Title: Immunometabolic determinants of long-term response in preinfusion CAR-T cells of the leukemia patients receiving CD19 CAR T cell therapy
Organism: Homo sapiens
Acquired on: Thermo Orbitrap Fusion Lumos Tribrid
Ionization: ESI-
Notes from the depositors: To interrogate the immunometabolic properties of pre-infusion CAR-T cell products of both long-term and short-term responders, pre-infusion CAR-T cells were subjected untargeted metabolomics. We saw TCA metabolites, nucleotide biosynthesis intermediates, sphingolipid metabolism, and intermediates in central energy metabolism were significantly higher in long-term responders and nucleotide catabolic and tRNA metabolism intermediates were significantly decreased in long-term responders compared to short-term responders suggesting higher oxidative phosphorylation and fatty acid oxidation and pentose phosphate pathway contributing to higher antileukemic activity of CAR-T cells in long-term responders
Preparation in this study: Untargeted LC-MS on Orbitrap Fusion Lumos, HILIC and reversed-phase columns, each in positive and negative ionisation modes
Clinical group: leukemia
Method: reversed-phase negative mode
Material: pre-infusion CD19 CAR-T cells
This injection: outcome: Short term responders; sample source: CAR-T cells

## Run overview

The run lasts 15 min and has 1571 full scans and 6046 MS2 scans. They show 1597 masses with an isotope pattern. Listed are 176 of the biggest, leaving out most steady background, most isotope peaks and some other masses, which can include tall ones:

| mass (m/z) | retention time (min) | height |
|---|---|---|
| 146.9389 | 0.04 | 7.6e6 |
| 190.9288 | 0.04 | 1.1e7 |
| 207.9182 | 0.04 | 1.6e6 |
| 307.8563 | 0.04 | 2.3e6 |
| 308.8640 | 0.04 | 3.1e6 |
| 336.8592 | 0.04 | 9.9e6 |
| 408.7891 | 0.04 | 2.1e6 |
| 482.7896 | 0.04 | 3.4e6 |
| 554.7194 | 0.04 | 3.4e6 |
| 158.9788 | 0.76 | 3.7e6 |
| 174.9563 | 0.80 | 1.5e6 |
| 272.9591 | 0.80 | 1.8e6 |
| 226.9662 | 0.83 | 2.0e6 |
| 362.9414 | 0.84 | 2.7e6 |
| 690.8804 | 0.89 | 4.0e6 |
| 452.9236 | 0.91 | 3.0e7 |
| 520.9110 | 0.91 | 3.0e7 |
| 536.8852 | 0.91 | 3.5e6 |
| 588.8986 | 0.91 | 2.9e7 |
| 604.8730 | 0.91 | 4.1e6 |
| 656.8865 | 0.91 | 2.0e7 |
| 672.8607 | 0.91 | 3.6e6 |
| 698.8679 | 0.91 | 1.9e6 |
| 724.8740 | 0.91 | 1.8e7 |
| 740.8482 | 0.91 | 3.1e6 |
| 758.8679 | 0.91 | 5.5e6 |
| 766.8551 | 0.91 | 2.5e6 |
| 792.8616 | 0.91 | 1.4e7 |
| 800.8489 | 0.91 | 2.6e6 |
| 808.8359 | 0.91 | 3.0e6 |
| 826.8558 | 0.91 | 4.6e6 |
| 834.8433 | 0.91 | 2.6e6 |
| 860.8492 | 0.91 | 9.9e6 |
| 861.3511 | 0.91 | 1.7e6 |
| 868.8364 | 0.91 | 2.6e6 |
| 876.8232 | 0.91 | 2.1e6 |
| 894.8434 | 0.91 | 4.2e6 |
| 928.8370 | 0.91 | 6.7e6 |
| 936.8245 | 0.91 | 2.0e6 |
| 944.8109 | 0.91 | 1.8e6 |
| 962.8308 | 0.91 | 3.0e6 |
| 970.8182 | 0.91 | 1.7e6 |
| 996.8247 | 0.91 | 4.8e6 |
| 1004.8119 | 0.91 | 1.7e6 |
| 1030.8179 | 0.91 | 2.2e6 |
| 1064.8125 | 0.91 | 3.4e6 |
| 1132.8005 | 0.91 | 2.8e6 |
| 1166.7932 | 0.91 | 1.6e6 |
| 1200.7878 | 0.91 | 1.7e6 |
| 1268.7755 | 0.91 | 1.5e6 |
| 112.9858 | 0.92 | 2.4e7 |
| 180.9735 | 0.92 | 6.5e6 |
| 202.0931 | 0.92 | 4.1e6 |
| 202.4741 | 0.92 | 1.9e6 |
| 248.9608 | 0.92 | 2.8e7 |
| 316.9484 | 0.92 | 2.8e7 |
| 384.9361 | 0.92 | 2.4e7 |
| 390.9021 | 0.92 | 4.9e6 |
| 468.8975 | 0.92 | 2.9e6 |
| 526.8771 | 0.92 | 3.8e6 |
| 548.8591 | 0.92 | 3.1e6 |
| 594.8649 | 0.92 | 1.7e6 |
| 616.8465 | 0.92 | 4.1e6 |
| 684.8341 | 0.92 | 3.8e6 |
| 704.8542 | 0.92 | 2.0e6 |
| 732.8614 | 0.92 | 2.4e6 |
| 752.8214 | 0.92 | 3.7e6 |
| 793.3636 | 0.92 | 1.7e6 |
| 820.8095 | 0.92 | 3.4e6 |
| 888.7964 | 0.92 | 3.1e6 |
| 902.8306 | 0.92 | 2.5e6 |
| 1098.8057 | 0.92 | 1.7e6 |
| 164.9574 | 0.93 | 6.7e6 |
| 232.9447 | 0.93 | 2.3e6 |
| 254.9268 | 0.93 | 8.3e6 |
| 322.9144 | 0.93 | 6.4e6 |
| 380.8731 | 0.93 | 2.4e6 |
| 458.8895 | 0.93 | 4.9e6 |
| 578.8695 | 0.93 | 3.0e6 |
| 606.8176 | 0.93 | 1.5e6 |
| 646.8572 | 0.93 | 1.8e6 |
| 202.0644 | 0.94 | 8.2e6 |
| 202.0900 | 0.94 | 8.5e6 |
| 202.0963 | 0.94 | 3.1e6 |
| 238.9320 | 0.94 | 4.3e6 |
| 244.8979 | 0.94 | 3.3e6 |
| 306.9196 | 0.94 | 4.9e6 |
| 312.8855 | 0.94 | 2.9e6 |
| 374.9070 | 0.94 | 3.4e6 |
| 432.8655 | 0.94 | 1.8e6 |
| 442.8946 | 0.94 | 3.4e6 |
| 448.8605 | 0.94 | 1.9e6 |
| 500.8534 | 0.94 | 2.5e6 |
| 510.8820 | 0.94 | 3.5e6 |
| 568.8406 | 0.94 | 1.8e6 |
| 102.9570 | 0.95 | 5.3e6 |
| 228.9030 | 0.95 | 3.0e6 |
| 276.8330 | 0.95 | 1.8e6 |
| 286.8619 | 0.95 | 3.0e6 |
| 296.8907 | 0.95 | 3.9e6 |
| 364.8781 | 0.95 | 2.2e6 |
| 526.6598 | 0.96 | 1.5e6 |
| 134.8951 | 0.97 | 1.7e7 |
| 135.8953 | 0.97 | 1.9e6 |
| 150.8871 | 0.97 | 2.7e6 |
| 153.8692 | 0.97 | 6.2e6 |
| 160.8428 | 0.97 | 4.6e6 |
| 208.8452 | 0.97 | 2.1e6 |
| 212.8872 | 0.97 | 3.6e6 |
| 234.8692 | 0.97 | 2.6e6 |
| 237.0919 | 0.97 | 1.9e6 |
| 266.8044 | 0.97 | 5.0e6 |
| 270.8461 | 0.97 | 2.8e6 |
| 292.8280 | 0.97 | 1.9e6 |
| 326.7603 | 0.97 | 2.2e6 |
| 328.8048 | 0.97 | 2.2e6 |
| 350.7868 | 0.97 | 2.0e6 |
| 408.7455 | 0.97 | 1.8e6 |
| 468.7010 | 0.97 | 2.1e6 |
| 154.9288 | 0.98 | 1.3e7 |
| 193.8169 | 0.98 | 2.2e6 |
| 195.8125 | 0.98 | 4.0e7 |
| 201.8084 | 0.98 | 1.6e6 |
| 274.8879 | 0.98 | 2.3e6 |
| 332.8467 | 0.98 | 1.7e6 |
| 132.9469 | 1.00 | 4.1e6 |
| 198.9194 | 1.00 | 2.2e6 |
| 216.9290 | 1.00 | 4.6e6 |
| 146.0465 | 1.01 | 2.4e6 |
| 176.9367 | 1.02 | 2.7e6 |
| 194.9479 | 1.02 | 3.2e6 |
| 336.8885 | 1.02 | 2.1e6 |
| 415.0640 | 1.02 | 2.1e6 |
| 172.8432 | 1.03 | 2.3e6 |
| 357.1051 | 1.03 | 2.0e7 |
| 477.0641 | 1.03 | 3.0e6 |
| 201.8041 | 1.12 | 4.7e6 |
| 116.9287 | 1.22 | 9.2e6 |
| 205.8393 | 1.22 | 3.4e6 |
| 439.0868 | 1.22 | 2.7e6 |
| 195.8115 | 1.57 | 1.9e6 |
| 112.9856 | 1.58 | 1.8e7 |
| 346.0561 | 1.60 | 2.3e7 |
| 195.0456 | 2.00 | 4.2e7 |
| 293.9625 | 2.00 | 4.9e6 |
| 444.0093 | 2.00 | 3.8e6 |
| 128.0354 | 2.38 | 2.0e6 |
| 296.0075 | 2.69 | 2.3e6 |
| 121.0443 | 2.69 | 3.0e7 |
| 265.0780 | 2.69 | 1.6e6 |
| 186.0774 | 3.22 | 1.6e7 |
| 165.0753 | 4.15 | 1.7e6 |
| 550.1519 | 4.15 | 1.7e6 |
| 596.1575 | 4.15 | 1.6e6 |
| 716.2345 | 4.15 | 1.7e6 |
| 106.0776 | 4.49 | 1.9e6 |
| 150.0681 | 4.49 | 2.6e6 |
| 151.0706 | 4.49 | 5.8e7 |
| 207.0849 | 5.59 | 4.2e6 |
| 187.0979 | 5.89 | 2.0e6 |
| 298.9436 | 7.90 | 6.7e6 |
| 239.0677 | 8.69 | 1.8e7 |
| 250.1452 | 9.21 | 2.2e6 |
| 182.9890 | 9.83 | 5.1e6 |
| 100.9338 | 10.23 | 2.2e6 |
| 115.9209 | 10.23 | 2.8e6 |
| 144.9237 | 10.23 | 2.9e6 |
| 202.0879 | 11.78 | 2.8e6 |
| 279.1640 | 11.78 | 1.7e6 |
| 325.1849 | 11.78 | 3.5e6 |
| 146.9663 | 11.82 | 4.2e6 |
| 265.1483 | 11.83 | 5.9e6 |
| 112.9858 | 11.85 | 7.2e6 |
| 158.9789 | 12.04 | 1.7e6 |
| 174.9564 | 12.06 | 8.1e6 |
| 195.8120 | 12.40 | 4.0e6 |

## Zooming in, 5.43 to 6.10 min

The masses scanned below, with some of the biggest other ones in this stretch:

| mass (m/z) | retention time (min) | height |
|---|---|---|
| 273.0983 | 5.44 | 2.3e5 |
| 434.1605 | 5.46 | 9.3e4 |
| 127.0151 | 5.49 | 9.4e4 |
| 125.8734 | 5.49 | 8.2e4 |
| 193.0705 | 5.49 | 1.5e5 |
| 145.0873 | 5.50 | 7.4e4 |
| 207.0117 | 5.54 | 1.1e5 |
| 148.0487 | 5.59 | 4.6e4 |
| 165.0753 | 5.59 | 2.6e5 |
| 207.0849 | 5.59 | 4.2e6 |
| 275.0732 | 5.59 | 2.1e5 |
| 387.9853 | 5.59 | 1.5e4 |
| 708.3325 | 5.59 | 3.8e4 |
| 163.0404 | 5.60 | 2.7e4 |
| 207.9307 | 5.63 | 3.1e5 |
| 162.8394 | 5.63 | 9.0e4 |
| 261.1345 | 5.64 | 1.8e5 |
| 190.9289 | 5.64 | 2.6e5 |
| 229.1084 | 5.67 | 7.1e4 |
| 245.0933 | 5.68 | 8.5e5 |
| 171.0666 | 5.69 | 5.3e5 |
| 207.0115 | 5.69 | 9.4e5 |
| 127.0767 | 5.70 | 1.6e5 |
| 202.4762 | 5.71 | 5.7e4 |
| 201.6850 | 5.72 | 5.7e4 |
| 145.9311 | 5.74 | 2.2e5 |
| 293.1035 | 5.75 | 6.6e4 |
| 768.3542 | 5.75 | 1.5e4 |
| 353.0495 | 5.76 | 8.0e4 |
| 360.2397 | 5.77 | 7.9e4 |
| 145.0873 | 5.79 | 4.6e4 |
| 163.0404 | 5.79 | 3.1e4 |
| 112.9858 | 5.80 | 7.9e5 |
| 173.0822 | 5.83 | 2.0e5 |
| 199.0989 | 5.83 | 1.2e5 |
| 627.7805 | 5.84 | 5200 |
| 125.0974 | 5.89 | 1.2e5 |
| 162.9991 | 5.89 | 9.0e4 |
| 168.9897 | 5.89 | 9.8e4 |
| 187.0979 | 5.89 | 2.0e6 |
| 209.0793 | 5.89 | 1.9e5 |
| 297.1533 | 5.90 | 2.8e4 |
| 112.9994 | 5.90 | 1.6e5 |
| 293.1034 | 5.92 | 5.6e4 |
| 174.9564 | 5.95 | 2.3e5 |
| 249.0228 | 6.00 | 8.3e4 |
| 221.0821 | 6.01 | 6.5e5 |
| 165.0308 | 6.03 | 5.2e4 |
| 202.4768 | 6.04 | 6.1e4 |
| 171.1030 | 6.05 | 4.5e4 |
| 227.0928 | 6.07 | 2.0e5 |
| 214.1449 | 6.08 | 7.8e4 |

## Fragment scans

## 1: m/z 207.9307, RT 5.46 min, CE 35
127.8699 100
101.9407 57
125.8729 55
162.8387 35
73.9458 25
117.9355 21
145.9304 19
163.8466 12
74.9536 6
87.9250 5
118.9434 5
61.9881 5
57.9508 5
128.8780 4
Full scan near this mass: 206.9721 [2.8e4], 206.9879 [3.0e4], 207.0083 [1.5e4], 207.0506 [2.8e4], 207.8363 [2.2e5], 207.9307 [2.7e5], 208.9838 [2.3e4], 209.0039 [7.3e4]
Reads as inorganic or metal-containing ion. Confidence 0.80.

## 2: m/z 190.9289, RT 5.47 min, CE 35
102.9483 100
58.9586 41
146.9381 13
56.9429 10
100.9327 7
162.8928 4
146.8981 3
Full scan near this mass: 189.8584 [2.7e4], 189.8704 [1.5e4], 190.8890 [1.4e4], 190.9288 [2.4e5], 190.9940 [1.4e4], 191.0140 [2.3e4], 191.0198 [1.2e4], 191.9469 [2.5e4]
Reads as inorganic or metal-containing ion. Confidence 0.80.

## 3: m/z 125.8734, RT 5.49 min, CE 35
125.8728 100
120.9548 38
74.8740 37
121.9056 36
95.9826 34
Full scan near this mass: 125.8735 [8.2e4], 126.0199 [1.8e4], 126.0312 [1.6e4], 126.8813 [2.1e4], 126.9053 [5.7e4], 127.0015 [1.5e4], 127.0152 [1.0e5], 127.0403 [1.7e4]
Reads as inorganic or metal-containing ion. Confidence 0.65.

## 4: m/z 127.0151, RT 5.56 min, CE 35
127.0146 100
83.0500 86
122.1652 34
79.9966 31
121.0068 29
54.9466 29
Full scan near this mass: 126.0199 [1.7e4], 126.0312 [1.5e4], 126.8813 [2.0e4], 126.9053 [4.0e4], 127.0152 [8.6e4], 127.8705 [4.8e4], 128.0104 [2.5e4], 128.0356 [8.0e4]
Ion formula probably C4H3N2O3-. The spectrum may be mixed.

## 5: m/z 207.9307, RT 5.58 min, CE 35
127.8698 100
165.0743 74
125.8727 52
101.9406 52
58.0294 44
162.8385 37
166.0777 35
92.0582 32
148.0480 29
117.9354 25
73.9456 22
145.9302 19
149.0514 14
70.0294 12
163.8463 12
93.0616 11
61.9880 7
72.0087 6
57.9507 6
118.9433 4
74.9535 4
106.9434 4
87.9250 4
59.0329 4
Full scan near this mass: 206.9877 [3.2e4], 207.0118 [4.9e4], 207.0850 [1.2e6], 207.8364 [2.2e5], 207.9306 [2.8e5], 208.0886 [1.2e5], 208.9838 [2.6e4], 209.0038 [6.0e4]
Reads as inorganic or metal-containing ion. Confidence 0.80. The spectrum may be mixed.

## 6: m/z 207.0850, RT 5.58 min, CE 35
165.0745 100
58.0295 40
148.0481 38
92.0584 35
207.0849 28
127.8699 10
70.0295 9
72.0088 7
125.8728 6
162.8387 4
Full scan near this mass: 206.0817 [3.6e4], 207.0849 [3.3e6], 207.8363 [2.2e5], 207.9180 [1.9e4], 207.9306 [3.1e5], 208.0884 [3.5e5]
Precursor loses C2H2O to 165.0745.

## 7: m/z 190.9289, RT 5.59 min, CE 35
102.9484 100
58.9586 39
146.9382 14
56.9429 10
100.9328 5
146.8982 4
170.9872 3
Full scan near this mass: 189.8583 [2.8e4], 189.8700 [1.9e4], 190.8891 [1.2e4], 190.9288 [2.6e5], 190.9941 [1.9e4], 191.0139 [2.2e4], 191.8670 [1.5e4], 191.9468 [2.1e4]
Reads as inorganic or metal-containing ion. Confidence 0.80.

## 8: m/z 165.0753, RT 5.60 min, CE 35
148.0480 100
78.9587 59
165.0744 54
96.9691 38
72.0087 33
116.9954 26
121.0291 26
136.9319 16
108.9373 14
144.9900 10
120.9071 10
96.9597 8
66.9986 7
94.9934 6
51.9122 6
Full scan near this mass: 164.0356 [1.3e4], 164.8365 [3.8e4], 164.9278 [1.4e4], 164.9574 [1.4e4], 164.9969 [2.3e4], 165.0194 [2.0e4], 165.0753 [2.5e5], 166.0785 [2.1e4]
Precursor loses NH3 to 148.0480.

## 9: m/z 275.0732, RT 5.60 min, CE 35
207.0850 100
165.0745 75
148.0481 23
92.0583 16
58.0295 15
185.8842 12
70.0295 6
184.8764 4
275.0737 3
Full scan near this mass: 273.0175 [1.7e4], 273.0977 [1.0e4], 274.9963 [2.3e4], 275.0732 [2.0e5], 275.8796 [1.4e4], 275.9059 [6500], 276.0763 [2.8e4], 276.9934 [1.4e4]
Unassigned.

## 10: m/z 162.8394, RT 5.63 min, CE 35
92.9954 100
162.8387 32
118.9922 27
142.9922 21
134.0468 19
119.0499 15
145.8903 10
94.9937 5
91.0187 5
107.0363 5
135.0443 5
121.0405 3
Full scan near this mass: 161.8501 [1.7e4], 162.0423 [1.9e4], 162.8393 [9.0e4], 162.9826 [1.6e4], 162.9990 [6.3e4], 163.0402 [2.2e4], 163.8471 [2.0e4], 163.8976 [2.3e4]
Not annotated. The spectrum may be mixed.

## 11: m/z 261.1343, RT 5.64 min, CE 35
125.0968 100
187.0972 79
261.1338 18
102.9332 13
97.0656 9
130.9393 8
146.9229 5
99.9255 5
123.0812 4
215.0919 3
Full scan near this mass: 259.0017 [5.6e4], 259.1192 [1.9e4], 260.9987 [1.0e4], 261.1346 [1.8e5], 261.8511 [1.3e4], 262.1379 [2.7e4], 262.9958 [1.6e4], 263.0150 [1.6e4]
Ion formula C12H21O6-; adduct and structure open. Confidence 1.00. Class: Hydroxy acids and derivatives.
Peaks:
261.1338: C12H21O6- (precursor)
187.0972: C9H15O4- (loss of C3H6O2)
125.0968: C8H13O-
123.0812: C8H11O-
97.0656: C6H9O-

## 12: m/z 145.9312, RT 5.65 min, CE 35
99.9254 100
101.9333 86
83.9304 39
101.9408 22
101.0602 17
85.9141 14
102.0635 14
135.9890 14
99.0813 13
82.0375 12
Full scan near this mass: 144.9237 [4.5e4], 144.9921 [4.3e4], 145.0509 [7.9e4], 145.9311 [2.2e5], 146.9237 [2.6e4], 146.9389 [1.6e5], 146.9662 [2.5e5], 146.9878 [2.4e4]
Reads as inorganic or metal-containing ion. Confidence 0.80.

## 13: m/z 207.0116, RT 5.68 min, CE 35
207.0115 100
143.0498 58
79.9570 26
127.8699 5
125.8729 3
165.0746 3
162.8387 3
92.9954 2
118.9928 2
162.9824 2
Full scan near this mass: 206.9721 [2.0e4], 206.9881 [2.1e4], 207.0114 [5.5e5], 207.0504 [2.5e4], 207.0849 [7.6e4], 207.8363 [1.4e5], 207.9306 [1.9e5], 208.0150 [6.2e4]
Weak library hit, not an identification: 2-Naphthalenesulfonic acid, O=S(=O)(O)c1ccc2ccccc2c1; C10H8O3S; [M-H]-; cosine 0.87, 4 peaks.

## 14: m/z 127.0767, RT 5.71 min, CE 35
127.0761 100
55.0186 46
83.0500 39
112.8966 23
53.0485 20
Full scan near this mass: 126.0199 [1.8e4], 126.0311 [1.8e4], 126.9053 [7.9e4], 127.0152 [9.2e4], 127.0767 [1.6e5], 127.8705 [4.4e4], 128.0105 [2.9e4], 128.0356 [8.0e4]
Ion C7H11O2-, likely [M-H]- of C7H12O2; structure open. Confidence 0.81. The spectrum may be mixed.
Peaks:
127.0761: C7H11O2- (precursor)
83.0500: C5H7O- (loss of C2H4O)
55.0186: C3H3O- (loss of C4H8O)

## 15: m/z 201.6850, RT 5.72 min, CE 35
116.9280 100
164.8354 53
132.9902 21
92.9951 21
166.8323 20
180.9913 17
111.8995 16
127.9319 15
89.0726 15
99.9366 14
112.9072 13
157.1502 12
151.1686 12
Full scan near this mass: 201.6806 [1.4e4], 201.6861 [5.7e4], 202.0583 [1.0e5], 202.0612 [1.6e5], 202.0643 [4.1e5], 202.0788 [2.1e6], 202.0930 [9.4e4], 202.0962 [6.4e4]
Reads as inorganic or metal-containing ion. Confidence 0.65. The spectrum may be mixed.

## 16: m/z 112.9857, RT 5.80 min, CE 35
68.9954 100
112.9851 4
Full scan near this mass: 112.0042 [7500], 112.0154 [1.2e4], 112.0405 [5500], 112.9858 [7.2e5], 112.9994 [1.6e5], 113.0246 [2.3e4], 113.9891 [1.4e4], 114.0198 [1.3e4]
Likely Trifluoroacetic acid, O=C(O)C(F)(F)F (C2HF3O2, [M-H]-). Confidence 0.77. Class: Carboxylic acids and derivatives. A better scan would help confirm this.
Peaks:
112.9851: C2F3O2- (precursor)
68.9954: CF3- (loss of CO2)
Candidates for C2HF3O2 [M-H]-, with the chance of each:
0.77 Trifluoroacetic acid, O=C(O)C(F)(F)F
0.23 none of these

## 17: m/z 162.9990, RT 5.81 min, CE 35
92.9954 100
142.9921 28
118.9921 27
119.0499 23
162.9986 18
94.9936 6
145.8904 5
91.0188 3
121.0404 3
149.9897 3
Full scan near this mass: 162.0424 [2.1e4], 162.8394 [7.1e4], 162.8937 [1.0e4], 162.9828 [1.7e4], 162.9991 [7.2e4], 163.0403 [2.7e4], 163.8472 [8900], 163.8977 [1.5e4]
Ion formula probably C4HF6-. Confidence 0.83. The spectrum may be mixed.
Peaks:
162.9986: C4HF6- (precursor)
142.9921: C4F5- (loss of HF)
118.9921: C2F5- (loss of C2HF)
92.9954: C3F3- (loss of CHF3)

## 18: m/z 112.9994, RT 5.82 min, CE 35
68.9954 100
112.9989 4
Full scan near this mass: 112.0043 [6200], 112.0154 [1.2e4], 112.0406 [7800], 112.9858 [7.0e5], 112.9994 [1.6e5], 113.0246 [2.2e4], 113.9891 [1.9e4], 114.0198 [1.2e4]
Ion formula probably C3HN2O3-. A better scan would help confirm this. Much of the strong signal is not assigned to this ion. The spectrum may be mixed.

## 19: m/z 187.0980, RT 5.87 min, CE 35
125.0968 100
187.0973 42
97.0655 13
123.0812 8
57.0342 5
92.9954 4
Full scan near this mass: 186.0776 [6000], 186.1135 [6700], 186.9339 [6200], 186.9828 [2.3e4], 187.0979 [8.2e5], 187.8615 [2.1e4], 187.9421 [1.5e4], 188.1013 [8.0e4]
Level 2: Azelaic acid | C9H16O4 | [M-H]- | O=C(O)CCCCCCCC(=O)O Could also be Aspinonene (CC(O)C=CC(O)(CO)C1OC1C). Compound class: Lipids and lipid-like molecules / Fatty Acyls.
Peaks:
187.0973: C9H15O4- (precursor)
125.0968: C8H13O- (loss of CH2O3)
123.0812: C8H11O- (loss of CH2O2 + H2O)
97.0655: C6H9O- (loss of C3H6O3)
57.0342: C3H5O-

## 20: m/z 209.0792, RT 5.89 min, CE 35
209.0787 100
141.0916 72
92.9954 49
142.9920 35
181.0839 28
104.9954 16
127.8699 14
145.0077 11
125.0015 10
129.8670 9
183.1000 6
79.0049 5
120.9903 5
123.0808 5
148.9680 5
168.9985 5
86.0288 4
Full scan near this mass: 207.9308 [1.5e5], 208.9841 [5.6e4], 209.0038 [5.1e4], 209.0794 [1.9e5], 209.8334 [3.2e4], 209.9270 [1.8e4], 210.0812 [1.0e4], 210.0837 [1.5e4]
Elutes with scan 19, and the two masses fit one molecule, C9H16O4, as [M-H]- there and [M+Na-2H]- here. So this ion is probably C9H14NaO4-.
Peaks:
209.0787: C9H14NaO4- (precursor)
181.0839: C8H14NaO3- (loss of CO)
141.0916: C8H13O2- (loss of CHNaO2)
123.0808: C8H11O- (loss of CH3NaO3)
120.9903: C4H2NaO3- (loss of C5H12O)
104.9954: C4H2NaO2-
92.9954: C3H2NaO2-

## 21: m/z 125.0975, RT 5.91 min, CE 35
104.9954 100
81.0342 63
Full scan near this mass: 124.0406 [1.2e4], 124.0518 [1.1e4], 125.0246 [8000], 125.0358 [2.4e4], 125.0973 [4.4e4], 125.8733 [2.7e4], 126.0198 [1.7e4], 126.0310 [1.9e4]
Comes out with scan 19, which has this ion among its fragments, so it may be a piece broken off in the ion source. From this scan alone: Ion formula C8H13O-; adduct and structure open. May be an in-source fragment. The spectrum may be mixed.

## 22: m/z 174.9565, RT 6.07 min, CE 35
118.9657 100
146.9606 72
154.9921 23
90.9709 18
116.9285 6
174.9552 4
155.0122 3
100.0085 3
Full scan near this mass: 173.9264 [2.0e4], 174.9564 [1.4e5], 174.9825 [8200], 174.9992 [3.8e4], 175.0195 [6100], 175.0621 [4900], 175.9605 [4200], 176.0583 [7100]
Probably not a sample metabolite as such: calcium adduct ion, CaC3H3O6-. Confidence 0.89.

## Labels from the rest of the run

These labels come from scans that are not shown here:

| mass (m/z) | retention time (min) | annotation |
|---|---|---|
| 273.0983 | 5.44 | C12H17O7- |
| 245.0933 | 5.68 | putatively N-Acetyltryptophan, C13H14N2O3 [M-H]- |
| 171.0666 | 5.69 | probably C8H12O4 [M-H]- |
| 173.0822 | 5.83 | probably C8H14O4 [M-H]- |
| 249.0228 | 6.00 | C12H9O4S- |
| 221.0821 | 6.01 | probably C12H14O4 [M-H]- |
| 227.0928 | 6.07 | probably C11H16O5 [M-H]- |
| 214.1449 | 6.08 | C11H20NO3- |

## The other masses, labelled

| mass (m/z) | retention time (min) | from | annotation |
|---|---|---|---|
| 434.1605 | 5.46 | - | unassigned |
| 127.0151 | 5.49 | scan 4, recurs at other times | tentatively C4H3N2O3- (the spectrum may be mixed) (perhaps background, or a peak's tail) |
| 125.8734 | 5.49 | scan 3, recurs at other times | probably an inorganic or metal-containing ion (perhaps background, or a peak's tail) |
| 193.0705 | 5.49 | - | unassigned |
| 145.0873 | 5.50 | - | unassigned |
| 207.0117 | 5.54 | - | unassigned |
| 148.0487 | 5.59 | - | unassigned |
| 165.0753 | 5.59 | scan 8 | unassigned |
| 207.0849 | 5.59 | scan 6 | unassigned |
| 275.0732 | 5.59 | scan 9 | unassigned |
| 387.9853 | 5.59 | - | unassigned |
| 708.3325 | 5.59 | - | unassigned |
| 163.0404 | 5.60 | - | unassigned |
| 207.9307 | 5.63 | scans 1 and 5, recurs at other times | probably an inorganic or metal-containing ion (perhaps background, or a peak's tail) |
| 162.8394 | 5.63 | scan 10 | unassigned |
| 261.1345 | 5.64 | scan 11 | C12H21O6- |
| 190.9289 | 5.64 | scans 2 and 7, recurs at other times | probably an inorganic or metal-containing ion (perhaps background, or a peak's tail) |
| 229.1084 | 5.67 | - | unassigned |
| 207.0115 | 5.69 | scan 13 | unassigned |
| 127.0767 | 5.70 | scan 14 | probably C7H12O2 [M-H]- (the spectrum may be mixed) |
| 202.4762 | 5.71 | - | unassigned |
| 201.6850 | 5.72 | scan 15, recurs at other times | probably an inorganic or metal-containing ion (perhaps background, or a peak's tail) |
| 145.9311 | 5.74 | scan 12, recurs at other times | probably an inorganic or metal-containing ion (perhaps background, or a peak's tail) |
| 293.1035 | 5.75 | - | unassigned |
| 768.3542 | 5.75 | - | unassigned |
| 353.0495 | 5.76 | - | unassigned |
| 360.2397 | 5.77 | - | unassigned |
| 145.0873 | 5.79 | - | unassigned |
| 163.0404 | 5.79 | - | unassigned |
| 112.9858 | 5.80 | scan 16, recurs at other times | likely Trifluoroacetic acid, C2HF3O2 [M-H]-, usually a lab contaminant (perhaps background, or a peak's tail) |
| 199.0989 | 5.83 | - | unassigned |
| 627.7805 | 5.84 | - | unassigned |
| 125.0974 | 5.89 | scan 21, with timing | C8H13O-, probably an in-source fragment of the molecule that gives 187.0979 (putatively Azelaic acid or an isomer) |
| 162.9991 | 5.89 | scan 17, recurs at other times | tentatively C4HF6- (the spectrum may be mixed) (perhaps background, or a peak's tail) |
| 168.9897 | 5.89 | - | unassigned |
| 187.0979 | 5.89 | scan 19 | putatively Azelaic acid or an isomer, C9H16O4 [M-H]- |
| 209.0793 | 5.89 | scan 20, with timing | probably [M+Na-2H]- of the molecule that gives 187.0979 (putatively Azelaic acid or an isomer) |
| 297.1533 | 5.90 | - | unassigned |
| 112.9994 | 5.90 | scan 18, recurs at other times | tentatively C3HN2O3- (the spectrum may be mixed) (perhaps background, or a peak's tail) |
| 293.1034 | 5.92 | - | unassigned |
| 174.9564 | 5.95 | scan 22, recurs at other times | probably a calcium adduct ion (perhaps background, or a peak's tail) |
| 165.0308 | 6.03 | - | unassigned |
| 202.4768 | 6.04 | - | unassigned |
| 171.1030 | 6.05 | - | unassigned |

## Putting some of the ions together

- At 5.89 min, 3 masses probably come from one molecule, putatively Azelaic acid or an isomer (C9H16O4): 187.0979 [M-H]-, 209.0793 [M+Na-2H]- and 125.0974 fragment.